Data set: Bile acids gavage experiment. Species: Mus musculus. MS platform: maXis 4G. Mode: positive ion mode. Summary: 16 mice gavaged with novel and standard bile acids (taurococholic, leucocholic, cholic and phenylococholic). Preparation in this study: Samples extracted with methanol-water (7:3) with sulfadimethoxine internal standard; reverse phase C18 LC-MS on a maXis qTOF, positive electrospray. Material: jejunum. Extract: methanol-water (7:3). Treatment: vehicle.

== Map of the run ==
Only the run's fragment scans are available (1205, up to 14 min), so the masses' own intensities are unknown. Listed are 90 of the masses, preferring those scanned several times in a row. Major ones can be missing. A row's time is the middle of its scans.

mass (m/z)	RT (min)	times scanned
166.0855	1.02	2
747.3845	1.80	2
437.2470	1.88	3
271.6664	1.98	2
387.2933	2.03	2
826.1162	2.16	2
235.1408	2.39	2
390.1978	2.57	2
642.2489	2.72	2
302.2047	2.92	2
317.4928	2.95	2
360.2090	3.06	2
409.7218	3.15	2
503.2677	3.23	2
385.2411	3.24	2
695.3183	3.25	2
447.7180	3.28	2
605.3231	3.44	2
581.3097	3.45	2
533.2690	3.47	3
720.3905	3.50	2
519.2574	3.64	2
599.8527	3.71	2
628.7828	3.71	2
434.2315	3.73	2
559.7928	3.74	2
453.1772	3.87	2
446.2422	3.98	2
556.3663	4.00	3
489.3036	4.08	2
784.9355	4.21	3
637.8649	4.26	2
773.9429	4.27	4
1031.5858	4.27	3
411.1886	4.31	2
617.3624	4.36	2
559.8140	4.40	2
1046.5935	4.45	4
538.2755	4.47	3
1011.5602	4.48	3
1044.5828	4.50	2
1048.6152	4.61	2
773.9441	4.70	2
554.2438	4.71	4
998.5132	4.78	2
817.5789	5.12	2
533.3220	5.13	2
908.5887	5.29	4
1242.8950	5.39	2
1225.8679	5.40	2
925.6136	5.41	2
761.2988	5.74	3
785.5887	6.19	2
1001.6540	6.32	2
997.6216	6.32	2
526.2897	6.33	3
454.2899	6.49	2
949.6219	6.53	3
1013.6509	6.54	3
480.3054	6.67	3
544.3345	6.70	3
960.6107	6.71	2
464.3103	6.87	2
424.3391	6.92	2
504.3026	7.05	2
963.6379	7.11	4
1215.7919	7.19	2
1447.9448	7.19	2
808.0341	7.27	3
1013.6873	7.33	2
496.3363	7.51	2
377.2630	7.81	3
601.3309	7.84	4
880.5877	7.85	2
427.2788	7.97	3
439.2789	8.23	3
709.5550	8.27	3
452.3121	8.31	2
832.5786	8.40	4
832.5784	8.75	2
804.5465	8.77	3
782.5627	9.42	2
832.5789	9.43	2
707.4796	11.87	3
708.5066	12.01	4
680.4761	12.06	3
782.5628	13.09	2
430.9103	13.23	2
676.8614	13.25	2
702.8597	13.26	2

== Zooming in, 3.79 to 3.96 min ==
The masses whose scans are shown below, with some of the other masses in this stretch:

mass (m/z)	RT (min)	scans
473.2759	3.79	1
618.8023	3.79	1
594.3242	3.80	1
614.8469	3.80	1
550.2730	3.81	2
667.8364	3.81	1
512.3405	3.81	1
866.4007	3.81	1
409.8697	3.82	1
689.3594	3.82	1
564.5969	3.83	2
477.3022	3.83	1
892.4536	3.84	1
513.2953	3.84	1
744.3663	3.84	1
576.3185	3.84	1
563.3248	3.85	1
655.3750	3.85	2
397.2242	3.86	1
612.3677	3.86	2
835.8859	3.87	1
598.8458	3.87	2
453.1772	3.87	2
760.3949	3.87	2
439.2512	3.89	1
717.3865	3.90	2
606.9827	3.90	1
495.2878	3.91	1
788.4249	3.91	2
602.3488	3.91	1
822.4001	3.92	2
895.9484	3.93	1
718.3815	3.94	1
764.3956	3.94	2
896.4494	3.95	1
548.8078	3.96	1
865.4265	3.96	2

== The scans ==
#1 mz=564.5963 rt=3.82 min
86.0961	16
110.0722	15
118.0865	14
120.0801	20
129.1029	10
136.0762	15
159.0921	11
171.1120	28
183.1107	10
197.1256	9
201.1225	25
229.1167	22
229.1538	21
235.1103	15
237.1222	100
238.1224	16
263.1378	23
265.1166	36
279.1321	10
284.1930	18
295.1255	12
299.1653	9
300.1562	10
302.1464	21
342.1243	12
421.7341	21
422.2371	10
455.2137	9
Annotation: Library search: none. Formula: undetermined. Low-mass fragments fit 136.0762 C8H10NO+, 129.1029 C6H13N2O+, 120.0801 C8H10N+, 118.0865 C5H12NO2+, 86.0961 C5H12N+.

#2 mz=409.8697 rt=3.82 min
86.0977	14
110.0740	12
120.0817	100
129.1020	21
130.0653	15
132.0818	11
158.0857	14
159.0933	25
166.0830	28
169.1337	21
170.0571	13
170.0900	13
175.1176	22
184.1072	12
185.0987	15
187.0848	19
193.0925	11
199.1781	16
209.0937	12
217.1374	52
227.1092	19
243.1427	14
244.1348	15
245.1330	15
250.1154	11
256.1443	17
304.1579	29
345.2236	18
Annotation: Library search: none. Formula: undetermined. Low-mass fragments fit 169.1337 C9H17N2O+, 130.0653 C9H8N+.

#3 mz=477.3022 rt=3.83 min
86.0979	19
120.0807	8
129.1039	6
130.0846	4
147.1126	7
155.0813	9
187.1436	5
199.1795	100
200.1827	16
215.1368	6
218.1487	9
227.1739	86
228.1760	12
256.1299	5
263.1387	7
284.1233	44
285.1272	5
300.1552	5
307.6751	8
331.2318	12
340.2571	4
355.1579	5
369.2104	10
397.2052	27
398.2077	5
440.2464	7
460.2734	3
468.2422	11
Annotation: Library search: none. Formula: undetermined. Low-mass fragments fit 147.1126 C6H15N2O2+, 120.0807 C8H10N+.

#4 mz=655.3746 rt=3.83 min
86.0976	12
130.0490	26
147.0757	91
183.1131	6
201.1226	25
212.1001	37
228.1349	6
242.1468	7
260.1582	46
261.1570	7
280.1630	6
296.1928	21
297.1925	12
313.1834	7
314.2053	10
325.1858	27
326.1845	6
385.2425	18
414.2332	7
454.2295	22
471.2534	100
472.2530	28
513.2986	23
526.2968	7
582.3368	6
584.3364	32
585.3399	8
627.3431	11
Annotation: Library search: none. Formula: undetermined. Low-mass fragments fit 147.0757 C5H11N2O3+, 130.0490 C5H8NO3+.

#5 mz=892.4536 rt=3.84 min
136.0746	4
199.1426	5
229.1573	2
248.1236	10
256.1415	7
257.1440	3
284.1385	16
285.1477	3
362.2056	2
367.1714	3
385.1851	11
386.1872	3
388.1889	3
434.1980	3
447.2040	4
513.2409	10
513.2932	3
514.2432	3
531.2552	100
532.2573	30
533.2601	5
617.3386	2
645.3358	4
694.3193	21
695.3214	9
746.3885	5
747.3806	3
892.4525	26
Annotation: [M+H]+ of C44H61N9O11; probably CC(C)C(N)C(=O)NC(C(=O)NC(Cc1ccc(O)cc1)C(=O)N1CCCC1C(=O)NC(Cc1c[nH]c2ccccc12)C(=O)NC(C(=O)NC(CCC(N)=O)C(=O)O)C(C)O)C(C)C or a near isomer.
Fragment ions: 892.4525: precursor | 284.1385: C16H18N3O2+ | 248.1236: C9H18N3O5+

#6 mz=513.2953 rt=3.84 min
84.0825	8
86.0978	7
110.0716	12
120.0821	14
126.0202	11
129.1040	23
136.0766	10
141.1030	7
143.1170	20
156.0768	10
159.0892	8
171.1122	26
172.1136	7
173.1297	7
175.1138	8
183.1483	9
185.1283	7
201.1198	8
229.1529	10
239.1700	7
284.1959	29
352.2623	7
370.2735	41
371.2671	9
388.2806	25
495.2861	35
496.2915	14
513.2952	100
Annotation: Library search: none. Formula: undetermined. Precursor loses H2O to 495.2861. Low-mass fragments fit 141.1030 C7H13N2O+.

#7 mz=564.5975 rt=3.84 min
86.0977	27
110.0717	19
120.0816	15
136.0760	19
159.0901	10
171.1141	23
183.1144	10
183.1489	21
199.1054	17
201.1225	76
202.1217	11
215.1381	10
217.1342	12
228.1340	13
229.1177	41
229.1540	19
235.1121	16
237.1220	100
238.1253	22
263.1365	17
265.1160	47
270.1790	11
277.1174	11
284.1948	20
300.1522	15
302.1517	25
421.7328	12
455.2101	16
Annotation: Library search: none. Formula: undetermined. Low-mass fragments fit 136.0760 C8H10NO+, 120.0816 C8H10N+.

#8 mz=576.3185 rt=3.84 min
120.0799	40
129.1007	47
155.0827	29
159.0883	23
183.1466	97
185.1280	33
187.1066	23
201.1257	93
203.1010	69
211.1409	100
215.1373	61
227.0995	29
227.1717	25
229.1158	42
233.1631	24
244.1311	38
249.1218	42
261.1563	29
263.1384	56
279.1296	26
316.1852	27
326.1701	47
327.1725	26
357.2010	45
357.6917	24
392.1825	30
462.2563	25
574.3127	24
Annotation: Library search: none. Formula: undetermined. Low-mass fragments fit 120.0799 C8H10N+.

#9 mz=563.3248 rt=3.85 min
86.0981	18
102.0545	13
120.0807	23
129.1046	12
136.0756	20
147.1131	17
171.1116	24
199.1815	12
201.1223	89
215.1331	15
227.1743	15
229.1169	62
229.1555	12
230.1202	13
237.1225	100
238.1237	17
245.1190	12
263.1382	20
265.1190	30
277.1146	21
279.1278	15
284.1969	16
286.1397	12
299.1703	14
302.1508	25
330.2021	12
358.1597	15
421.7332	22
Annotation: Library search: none. Formula: undetermined. Low-mass fragments fit 120.0807 C8H10N+, 102.0545 C4H8NO2+.

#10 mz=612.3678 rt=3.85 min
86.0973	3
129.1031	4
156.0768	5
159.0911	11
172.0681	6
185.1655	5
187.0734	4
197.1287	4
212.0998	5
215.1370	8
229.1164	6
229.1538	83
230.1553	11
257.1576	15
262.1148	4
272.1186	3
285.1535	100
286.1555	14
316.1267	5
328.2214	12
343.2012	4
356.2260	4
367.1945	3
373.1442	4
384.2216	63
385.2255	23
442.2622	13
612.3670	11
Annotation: C28H50N7O8+; most likely C28H49N7O8 as [M+H]+. No structure assigned.
Fragment ions: 612.3670: precursor | 442.2622: C15H36N7O8+ | 285.1535: C11H25O8+ | 257.1576: C6H21N6O5+ | 229.1538: C11H21N2O3+ | 185.1655: C10H21N2O+ | 159.0911: C10H11N2+ | 156.0768: C6H10N3O2+

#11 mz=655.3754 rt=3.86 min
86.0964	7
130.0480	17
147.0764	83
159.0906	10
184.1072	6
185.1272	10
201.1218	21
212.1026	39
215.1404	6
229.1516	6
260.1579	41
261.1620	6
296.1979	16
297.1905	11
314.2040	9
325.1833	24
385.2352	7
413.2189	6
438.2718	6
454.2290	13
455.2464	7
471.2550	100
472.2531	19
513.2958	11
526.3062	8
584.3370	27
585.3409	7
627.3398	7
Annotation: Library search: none. Formula: undetermined. Low-mass fragments fit 147.0764 C5H11N2O3+, 86.0964 C5H12N+.

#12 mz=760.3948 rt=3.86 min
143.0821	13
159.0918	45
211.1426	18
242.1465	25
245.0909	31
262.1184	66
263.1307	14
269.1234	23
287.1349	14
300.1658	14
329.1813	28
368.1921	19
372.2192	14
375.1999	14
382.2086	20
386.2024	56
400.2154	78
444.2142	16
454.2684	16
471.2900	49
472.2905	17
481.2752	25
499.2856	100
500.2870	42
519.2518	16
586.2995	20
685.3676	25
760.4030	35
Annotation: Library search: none. Formula: undetermined. Precursor loses C2H5NO2 to 685.3676. Low-mass fragments fit 159.0918 C10H11N2+.

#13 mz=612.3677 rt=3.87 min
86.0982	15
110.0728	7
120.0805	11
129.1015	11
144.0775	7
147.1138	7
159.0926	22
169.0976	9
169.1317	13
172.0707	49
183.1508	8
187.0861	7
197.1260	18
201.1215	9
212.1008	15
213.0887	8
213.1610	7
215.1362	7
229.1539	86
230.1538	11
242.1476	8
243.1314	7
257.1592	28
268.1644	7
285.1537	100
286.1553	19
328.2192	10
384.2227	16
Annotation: C28H50N7O8+; most likely C28H49N7O8 as [M+H]+. No structure assigned.
Fragment ions: 384.2227: C17H30N5O5+ | 328.2192: C11H30N5O6+ | 285.1537: C11H25O8+ | 268.1644: C13H22N3O3+ | 230.1538: C15H20NO+ | 229.1539: C11H21N2O3+ | 213.0887: C10H9N6+ | 197.1260: C8H15N5O+• | 187.0861: C11H11N2O+ | 172.0707: C6H10N3O3+ | 169.0976: C8H13N2O2+ | 144.0775: C5H10N3O2+ | 129.1015: C6H13N2O+ | 120.0805: C8H10N+

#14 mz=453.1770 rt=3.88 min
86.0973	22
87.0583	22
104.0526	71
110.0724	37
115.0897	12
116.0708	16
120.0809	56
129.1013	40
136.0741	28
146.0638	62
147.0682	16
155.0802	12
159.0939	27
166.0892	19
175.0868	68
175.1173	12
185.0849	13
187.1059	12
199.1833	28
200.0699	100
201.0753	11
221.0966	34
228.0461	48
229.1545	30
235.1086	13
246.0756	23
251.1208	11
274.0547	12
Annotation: C20H29N4O6S+; most likely C20H28N4O6S as [M+H]+. No structure assigned.
Fragment ions: 274.0547: C17H10N2S+• | 251.1208: C13H19N2OS+ | 235.1086: C12H15N2O3+ | 229.1545: C11H21N2O3+ | 221.0966: C16H13O+ | 185.0849: C7H13N4S+ | 175.0868: C10H11N2O+ | 166.0892: C6H16NO2S+ | 146.0638: C6H12NOS+ | 136.0741: C6H8N4+• | 129.1013: C6H13N2O+ | 120.0809: C8H10N+ | 116.0708: C5H10NO2+ | 104.0526: C4H10NS+ | 86.0973: C5H12N+
Structure candidates for C20H28N4O6S [M+H]+, most likely first: CSCCC(NC(C)=O)C(=O)NC(CC(N)=O)C(=O)NC(Cc1ccccc1)C(=O)O (in silico) 0.23 | other 0.77

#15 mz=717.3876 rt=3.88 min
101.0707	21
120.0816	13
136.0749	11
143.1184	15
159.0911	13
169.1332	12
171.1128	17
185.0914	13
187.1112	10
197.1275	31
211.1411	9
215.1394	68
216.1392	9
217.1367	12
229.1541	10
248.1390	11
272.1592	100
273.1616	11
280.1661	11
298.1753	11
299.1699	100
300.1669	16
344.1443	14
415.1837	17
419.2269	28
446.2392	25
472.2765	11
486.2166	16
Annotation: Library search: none. Formula: undetermined. Low-mass fragments fit 159.0911 C10H11N2+, 143.1184 C7H15N2O+, 120.0816 C8H10N+, 101.0707 C4H9N2O+.

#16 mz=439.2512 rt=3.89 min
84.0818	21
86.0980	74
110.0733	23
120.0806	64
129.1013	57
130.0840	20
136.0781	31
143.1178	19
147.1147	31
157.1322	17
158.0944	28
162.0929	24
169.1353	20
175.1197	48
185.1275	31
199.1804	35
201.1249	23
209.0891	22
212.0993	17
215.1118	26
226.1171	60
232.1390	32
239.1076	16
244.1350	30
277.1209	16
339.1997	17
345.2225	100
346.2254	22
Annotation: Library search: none. Formula: undetermined. Low-mass fragments fit 143.1178 C7H15N2O+, 120.0806 C8H10N+.

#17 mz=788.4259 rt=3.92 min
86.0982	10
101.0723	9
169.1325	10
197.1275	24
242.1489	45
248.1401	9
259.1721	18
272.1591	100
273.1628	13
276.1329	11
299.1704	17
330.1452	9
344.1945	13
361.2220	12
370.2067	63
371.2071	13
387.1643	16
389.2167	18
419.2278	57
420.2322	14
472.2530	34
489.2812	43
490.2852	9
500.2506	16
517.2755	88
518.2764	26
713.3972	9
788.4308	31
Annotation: Best ion formula, uncertain: C37H58N9O10+.
Fragment ions: 788.4308: precursor | 713.3972: C35H53N8O8+ (loss of C2H5NO2) | 248.1401: C13H18N3O2+ | 242.1489: C11H20N3O3+ | 197.1275: C10H17N2O2+ | 169.1325: C9H17N2O+

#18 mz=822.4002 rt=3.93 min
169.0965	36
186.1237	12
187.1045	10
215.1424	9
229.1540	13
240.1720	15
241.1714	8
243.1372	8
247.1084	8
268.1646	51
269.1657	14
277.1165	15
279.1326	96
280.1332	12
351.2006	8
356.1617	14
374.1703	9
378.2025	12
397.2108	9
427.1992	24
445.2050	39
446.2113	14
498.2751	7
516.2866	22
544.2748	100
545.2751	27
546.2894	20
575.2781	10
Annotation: C41H56N7O11+; most likely C41H55N7O11 as [M+H]+. No structure assigned.
Fragment ions: 397.2108: C23H29N2O4+ | 268.1646: C13H22N3O3+ | 247.1084: C13H15N2O3+ | 243.1372: C16H19O2+ | 229.1540: C11H21N2O3+ | 215.1424: C15H19O+ | 186.1237: C8H16N3O2+ | 169.0965: C8H13N2O2+

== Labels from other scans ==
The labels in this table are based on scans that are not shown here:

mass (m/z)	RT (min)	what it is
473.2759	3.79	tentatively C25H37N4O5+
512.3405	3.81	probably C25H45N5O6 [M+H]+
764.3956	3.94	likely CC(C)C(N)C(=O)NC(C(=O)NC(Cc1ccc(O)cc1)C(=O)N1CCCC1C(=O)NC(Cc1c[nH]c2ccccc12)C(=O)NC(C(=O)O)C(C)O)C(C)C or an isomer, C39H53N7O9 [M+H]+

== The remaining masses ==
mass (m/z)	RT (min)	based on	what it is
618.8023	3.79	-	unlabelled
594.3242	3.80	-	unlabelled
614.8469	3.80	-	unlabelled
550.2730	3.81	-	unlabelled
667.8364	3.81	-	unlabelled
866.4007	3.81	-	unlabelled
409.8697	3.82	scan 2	unlabelled
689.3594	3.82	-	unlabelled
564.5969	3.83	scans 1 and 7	unlabelled
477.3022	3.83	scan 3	unlabelled
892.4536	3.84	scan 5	likely CC(C)C(N)C(=O)NC(C(=O)NC(Cc1ccc(O)cc1)C(=O)N1CCCC1C(=O)NC(Cc1c[nH]c2ccccc12)C(=O)NC(C(=O)NC(CCC(N)=O)C(=O)O)C(C)O)C(C)C or an isomer, C44H61N9O11 [M+H]+
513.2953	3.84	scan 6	unlabelled
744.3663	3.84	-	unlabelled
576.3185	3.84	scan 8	unlabelled
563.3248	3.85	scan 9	unlabelled
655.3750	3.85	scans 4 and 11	unlabelled
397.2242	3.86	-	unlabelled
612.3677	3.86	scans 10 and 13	probably C28H49N7O8 [M+H]+
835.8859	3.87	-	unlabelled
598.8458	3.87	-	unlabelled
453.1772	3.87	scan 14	probably C20H28N4O6S [M+H]+
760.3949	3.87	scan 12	unlabelled
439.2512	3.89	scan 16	unlabelled
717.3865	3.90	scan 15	unlabelled
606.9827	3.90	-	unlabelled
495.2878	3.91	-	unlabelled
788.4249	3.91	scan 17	tentatively C37H58N9O10+
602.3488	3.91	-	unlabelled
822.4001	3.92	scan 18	probably C41H55N7O11 [M+H]+
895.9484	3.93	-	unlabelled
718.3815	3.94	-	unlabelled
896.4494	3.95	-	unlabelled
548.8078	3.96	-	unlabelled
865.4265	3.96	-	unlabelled